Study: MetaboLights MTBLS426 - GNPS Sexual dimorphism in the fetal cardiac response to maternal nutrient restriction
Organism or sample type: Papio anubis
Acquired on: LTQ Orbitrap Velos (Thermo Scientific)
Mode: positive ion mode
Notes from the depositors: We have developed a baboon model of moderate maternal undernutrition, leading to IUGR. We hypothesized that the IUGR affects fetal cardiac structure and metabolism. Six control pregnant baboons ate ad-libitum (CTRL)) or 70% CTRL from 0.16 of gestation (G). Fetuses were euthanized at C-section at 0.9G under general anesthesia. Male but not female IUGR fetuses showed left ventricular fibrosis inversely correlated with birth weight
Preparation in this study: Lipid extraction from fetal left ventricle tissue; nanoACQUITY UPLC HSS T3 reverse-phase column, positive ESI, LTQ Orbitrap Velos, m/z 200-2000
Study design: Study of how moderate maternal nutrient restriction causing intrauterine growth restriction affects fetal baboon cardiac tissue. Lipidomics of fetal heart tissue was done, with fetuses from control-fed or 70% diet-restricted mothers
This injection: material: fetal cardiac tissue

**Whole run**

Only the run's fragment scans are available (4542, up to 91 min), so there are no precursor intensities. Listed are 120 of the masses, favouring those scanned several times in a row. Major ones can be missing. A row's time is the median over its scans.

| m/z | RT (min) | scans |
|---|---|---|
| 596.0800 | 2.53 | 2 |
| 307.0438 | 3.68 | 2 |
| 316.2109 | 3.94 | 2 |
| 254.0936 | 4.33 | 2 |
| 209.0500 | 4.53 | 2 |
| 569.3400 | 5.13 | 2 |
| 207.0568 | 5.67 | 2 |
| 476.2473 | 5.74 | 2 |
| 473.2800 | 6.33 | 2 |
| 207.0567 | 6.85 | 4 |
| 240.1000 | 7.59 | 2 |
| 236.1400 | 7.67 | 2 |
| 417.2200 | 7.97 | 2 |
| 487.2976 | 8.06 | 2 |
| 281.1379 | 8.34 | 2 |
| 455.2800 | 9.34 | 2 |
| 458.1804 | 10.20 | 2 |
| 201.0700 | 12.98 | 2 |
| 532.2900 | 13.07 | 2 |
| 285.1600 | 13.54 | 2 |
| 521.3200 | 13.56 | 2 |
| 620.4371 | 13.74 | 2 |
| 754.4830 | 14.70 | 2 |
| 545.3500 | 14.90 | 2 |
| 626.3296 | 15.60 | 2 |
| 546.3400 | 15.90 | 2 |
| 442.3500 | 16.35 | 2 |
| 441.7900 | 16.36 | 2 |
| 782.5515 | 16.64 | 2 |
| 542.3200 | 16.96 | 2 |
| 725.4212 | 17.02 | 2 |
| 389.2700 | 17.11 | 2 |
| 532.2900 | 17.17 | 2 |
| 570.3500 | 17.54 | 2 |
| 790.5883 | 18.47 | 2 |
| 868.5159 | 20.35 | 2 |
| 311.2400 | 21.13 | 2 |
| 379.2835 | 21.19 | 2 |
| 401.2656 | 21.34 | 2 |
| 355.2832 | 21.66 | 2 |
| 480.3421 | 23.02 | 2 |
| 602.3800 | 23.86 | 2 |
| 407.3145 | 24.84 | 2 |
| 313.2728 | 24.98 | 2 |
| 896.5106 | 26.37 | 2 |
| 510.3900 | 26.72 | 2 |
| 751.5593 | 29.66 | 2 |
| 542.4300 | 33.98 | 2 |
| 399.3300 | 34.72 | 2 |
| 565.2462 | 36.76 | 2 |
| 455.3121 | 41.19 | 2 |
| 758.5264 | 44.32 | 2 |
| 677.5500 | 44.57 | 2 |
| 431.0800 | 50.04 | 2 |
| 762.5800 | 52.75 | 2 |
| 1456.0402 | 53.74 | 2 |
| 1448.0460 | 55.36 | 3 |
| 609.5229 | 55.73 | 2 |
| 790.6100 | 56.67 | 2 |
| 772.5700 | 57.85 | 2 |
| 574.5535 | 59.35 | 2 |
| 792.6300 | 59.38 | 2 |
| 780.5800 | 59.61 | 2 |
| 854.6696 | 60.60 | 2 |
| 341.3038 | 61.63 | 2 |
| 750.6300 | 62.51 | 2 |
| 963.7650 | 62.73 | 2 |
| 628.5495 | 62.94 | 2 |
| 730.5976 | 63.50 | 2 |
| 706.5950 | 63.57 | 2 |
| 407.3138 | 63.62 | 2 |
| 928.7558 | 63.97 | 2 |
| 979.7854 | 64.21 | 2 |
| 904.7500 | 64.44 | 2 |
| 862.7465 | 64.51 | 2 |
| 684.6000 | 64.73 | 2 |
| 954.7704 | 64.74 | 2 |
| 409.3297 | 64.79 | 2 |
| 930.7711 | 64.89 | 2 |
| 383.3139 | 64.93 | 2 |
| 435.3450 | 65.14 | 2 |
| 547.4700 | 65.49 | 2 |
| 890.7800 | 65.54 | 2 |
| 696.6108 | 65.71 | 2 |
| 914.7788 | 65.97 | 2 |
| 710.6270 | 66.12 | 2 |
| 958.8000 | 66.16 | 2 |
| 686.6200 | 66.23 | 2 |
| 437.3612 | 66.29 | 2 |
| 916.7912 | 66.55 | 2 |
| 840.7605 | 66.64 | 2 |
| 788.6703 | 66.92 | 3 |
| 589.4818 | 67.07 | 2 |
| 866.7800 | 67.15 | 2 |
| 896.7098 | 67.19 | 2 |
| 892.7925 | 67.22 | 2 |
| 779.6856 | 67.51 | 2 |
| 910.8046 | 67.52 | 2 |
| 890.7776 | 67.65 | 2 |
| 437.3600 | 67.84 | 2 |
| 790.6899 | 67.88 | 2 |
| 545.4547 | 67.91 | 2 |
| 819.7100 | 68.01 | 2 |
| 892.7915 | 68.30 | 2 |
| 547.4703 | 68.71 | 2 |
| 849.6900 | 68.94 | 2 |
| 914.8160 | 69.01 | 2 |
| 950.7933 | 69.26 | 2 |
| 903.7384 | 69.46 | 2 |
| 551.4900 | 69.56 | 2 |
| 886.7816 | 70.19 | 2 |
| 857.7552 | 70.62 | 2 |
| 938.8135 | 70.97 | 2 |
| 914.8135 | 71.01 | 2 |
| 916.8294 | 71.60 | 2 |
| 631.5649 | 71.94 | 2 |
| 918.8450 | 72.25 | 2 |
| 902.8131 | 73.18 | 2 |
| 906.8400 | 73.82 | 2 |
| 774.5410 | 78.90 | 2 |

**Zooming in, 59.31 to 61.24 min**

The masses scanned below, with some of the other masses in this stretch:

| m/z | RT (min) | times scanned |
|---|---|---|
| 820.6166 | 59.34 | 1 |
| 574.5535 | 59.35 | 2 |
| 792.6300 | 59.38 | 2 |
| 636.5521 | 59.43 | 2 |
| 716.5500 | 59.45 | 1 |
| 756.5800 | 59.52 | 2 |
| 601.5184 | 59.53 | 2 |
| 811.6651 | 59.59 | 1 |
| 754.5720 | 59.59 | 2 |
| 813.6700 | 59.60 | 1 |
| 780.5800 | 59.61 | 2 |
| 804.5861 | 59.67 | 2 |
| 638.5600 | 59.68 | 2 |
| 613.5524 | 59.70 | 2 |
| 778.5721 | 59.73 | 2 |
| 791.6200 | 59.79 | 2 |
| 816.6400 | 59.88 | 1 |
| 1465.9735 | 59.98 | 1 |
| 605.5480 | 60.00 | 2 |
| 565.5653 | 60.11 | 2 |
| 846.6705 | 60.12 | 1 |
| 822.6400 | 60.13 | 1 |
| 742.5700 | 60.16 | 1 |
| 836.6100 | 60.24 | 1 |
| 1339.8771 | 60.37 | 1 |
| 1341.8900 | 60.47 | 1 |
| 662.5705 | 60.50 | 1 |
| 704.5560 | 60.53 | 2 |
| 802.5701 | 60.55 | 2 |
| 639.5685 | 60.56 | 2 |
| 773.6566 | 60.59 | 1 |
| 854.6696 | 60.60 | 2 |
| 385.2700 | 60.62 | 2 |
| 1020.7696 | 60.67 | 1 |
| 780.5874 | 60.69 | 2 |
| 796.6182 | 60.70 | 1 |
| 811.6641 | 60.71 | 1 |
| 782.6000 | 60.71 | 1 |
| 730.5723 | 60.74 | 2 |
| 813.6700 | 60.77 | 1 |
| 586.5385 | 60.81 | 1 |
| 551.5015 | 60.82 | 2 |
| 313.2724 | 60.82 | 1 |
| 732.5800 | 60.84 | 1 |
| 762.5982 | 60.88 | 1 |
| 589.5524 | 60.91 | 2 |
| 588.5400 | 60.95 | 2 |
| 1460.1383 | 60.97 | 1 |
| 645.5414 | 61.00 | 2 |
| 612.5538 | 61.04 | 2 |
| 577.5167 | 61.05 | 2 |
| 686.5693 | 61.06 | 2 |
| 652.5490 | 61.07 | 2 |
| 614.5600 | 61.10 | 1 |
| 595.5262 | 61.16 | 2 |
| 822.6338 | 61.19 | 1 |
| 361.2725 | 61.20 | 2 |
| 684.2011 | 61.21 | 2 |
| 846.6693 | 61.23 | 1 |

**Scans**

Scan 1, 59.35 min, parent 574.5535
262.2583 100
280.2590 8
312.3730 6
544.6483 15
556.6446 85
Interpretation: Ion formula C38H72NO2+; adduct and structure open. A better scan would help confirm this. Much of the strong signal is not assigned to this ion.

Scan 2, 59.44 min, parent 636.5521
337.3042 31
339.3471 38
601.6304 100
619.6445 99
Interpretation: Ion formula C39H74NO5+; adduct and structure open. A better scan would help confirm this. Much of the strong signal is not assigned to this ion.

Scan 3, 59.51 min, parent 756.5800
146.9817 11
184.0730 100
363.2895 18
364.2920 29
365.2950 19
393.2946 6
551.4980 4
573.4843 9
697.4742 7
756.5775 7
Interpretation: Best ion formula, uncertain: C43H81NO7P+. What was isolated is the M+2 isotope of that ion.

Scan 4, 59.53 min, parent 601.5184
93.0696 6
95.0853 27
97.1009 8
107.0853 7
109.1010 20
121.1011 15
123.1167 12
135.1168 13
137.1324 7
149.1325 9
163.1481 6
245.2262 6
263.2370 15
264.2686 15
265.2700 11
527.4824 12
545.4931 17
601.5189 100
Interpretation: C39H69O4+; most likely C39H70O5 as [M+H-H2O]+. No structure assigned.
Assigned peaks: 93.0696 C7H9+ | 95.0853 C7H11+ | 97.1009 C7H13+ | 107.0853 C8H11+ | 109.1010 C8H13+ | 121.1011 C9H13+ | 123.1167 C9H15+ | 135.1168 C10H15+ | 137.1324 C10H17+ | 149.1325 C11H17+ | 163.1481 C12H19+ | 245.2262 C18H29+ | 263.2370 C18H31O+ | 527.4824 C36H63O2+ loss of C3H6O2 | 545.4931 C36H65O3+ loss of C3H4O | 601.5189 C39H69O4+ precursor

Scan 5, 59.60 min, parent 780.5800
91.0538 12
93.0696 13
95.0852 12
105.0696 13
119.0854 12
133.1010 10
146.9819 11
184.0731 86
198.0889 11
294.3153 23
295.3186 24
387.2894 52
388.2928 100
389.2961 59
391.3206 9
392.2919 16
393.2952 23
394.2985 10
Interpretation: Best ion formula, uncertain: C45H81NO7P+. What was isolated is the M+2 isotope of that ion.

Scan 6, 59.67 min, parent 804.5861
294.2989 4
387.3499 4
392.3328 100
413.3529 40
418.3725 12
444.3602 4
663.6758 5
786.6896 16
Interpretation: Ion formula C47H83NO7P+; adduct and structure open. Class: Glycerophospholipids. A better scan would help confirm this.
Assigned peaks: 392.3328 C28H42N+ | 444.3602 C25H51NO3P+

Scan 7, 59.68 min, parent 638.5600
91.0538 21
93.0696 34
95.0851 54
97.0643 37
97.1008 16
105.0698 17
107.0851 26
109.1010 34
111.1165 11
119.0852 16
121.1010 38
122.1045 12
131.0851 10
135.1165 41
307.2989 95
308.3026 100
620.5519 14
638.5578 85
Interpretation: Mass differences fit H2O to 620.5519. Low-mass fragments fit 135.1165 C10H15+, 131.0851 C10H11+, 121.1010 C9H13+, 119.0852 C9H11+, 111.1165 C8H15+, 109.1010 C8H13+, 107.0851 C8H11+, 105.0698 C8H9+, 97.1008 C7H13+, 95.0851 C7H11+, 93.0696 C7H9+, 91.0538 C7H7+. Possible markers: 91.0538 (benzyl or tropylium).

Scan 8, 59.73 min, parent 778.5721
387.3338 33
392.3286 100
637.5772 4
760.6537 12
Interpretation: Ion formula C45H81NO7P+; adduct and structure open. Class: Glycerophospholipids. A better scan would help confirm this.

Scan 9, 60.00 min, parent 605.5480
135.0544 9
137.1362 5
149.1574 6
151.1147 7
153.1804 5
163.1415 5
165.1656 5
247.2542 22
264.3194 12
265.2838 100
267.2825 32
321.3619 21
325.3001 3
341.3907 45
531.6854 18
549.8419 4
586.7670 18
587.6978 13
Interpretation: Ion formula C39H73O4+; adduct and structure open. A better scan would help confirm this. Much of the strong signal is not assigned to this ion.

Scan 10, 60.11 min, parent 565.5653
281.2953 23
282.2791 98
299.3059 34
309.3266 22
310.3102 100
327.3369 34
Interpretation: [M+H]+ of C36H72N2O2; probably N-[2-(hexadecanoylamino)ethyl]octadecanamide, CCCCCCCCCCCCCCCCCC(=O)NCCNC(=O)CCCCCCCCCCCCCCC or a near isomer. Class: Fatty Acyls.
Assigned peaks: 281.2953 C18H37N2+ | 282.2791 C18H36NO+ | 299.3059 C18H39N2O+ | 309.3266 C20H41N2+ | 310.3102 C20H40NO+ | 327.3369 C20H43N2O+

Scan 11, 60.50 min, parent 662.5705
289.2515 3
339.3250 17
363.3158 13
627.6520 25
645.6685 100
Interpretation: Best ion formula, uncertain: C41H76NO5+. A better scan would help confirm this. Much of the strong signal is not assigned to this ion.

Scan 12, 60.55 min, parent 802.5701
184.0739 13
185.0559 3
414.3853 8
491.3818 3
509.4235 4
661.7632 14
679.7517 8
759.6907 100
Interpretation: Best ion formula, uncertain: C45H82NNaO7P+. A better scan would help confirm this. Much of the strong signal is not assigned to this ion.

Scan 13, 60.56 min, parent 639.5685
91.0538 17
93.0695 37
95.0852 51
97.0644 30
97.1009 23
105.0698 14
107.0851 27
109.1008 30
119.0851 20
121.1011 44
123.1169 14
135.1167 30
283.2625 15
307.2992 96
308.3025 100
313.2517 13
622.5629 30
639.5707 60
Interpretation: Best ion formula, uncertain: C43H75O3+. A better scan would help confirm this.
Assigned peaks: 91.0538 C7H7+ | 93.0695 C7H9+ | 95.0852 C7H11+ | 97.0644 C6H9O+ | 97.1009 C7H13+ | 105.0698 C8H9+ | 107.0851 C8H11+ | 109.1008 C8H13+ | 119.0851 C9H11+ | 121.1011 C9H13+ | 123.1169 C9H15+ | 135.1167 C10H15+ | 283.2625 C18H35O2+ | 307.2992 C21H39O+ | 313.2517 C22H33O+ | 639.5707 C43H75O3+ precursor

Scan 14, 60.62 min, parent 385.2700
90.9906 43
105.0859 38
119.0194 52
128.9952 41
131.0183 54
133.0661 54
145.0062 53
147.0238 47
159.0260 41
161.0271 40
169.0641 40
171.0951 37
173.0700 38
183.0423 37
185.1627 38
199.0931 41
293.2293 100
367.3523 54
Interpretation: Ion formula C25H37O3+; adduct and structure open. A better scan would help confirm this. Much of the strong signal is not assigned to this ion.

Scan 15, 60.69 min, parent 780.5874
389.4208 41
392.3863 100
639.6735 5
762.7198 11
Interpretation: Ion formula C45H83NO7P+; adduct and structure open. Class: Glycerophospholipids. A better scan would help confirm this.
Assigned peaks: 392.3863 C26H50NO+

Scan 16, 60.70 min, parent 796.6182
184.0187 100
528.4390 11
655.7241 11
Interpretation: Best ion formula, uncertain: C46H87NO7P+. Much of the strong signal is not assigned to this ion.

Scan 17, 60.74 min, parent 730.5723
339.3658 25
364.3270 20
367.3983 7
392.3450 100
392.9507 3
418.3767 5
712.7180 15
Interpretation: Ion formula C41H81NO7P+; adduct and structure open. Class: Glycerophospholipids. A better scan would help confirm this.

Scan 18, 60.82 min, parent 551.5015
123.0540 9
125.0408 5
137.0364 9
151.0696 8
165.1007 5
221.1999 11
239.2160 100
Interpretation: Ion formula C35H67O4+; adduct and structure open. A better scan would help confirm this. Much of the strong signal is not assigned to this ion.

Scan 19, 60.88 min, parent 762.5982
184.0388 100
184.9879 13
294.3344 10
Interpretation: A weak lead: PC 34:0, C42H84NO8P, [M+H]+. A better scan would help confirm this.
Assigned peaks: 184.0388 C11H6NO2+ | 184.9879 C6H4NO4P+•

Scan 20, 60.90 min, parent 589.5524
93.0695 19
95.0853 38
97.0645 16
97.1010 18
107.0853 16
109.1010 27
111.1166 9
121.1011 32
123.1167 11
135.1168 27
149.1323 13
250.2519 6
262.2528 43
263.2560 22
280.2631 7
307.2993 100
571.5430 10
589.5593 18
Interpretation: C39H73O3+; most likely C39H72O3 as [M+H]+. No structure assigned.
Assigned peaks: 93.0695 C7H9+ | 95.0853 C7H11+ | 97.0645 C6H9O+ | 97.1010 C7H13+ | 107.0853 C8H11+ | 109.1010 C8H13+ | 111.1166 C8H15+ | 121.1011 C9H13+ | 123.1167 C9H15+ | 135.1168 C10H15+ | 149.1323 C11H17+ | 307.2993 C21H39O+ | 571.5430 C39H71O2+ loss of H2O | 589.5593 C39H73O3+ precursor

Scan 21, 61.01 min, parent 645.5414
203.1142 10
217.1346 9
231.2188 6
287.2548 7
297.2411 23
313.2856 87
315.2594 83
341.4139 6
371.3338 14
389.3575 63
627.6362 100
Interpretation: Ion formula C41H73O5+; adduct and structure open. A better scan would help confirm this. Much of the strong signal is not assigned to this ion.

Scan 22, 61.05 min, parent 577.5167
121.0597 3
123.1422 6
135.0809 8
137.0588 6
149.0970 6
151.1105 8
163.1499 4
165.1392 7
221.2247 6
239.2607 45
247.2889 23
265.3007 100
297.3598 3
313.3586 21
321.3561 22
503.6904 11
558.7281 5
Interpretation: Ion formula C37H69O4+; adduct and structure open. A better scan would help confirm this. Much of the strong signal is not assigned to this ion.

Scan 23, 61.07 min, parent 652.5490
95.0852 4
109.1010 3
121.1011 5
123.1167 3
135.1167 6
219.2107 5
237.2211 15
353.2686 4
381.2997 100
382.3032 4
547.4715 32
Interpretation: C39H74NO6+; most likely C39H70O6 as [M+NH4]+. No structure assigned. Class: Glycerolipids.
Assigned peaks: 95.0852 C7H11+ | 121.1011 C9H13+ | 135.1167 C10H15+ | 219.2107 C16H27+ | 237.2211 C16H29O+ | 353.2686 C21H37O4+ | 381.2997 C23H41O4+ | 547.4715 C35H63O4+

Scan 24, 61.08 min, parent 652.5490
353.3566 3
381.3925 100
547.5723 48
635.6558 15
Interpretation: Ion formula C39H74NO6+; adduct and structure open. A better scan would help confirm this.

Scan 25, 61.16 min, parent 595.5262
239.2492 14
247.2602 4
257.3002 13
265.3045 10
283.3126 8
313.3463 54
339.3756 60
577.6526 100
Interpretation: Ion formula C37H71O5+; adduct and structure open. A better scan would help confirm this. Much of the strong signal is not assigned to this ion.

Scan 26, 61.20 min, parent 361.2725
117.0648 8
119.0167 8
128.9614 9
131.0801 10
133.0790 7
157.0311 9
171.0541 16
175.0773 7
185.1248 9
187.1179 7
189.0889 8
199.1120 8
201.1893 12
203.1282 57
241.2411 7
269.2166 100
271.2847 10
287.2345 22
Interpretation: Ion formula C23H37O3+; adduct and structure open. A better scan would help confirm this. Much of the strong signal is not assigned to this ion.

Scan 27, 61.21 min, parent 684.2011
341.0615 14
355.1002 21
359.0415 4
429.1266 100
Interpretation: Reads as siloxane background ion. A better scan would help confirm this.

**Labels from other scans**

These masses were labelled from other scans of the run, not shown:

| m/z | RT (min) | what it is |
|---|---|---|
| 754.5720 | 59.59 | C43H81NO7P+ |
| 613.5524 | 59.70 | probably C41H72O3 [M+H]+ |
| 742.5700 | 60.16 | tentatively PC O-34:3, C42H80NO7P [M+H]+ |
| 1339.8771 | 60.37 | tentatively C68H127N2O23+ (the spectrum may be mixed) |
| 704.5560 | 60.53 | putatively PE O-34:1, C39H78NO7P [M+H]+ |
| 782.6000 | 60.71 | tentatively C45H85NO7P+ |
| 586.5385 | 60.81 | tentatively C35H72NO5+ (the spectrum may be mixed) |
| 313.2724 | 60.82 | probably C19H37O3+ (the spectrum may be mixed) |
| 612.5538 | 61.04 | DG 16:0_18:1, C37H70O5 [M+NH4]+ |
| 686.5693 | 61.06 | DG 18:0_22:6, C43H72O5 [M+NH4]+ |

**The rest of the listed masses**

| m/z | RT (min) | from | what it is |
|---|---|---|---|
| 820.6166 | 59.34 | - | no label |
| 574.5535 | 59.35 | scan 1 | probably C38H72NO2+ (the spectrum may be mixed) |
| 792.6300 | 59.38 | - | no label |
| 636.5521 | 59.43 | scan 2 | probably C39H74NO5+ (the spectrum may be mixed) |
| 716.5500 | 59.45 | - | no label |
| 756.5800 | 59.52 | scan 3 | perhaps an isotope peak of C43H81NO7P+ |
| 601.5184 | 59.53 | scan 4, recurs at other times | probably C39H70O5 [M+H-H2O]+ (perhaps background, or a peak's tail) |
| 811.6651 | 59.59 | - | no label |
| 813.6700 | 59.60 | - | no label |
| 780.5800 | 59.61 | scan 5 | perhaps an isotope peak of C45H81NO7P+ |
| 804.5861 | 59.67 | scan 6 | probably C47H83NO7P+ |
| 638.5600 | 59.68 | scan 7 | no label |
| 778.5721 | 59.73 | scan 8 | probably C45H81NO7P+ |
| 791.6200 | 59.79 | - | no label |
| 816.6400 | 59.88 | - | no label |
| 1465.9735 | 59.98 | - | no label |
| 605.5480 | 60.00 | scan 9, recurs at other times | probably C39H73O4+ (the spectrum may be mixed) (perhaps background, or a peak's tail) |
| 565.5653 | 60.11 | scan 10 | likely N-[2-(hexadecanoylamino)ethyl]octadecanamide or an isomer, C36H72N2O2 [M+H]+, usually a lab contaminant |
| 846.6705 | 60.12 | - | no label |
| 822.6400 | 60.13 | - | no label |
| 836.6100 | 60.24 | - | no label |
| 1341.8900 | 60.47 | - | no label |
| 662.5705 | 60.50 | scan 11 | tentatively C41H76NO5+ (the spectrum may be mixed) |
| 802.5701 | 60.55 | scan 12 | tentatively C45H82NNaO7P+ (the spectrum may be mixed) |
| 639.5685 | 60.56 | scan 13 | tentatively C43H75O3+ |
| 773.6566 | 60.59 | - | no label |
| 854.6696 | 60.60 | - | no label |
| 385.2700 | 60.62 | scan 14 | probably C25H37O3+ (the spectrum may be mixed) |
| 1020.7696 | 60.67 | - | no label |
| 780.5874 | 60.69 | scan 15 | probably C45H83NO7P+ |
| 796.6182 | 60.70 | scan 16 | tentatively C46H87NO7P+ (the spectrum may be mixed) |
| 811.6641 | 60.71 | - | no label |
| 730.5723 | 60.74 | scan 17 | probably C41H81NO7P+ |
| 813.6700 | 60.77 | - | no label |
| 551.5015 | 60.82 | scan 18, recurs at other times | probably C35H67O4+ (the spectrum may be mixed) (perhaps background, or a peak's tail) |
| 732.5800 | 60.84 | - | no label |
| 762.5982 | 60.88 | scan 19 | tentatively PC 34:0, C42H84NO8P [M+H]+ |
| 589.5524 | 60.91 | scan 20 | probably C39H72O3 [M+H]+ |
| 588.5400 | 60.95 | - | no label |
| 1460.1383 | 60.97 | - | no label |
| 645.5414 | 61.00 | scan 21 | probably C41H73O5+ (the spectrum may be mixed) |
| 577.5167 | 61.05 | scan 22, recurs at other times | probably C37H69O4+ (the spectrum may be mixed) (perhaps background, or a peak's tail) |
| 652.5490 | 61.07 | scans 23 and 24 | probably C39H70O6 [M+NH4]+ |
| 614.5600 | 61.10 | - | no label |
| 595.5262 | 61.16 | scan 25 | probably C37H71O5+ (the spectrum may be mixed) |
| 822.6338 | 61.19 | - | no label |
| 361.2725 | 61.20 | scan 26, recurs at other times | probably C23H37O3+ (the spectrum may be mixed) (perhaps background, or a peak's tail) |
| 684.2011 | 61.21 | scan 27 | probably a siloxane background ion |
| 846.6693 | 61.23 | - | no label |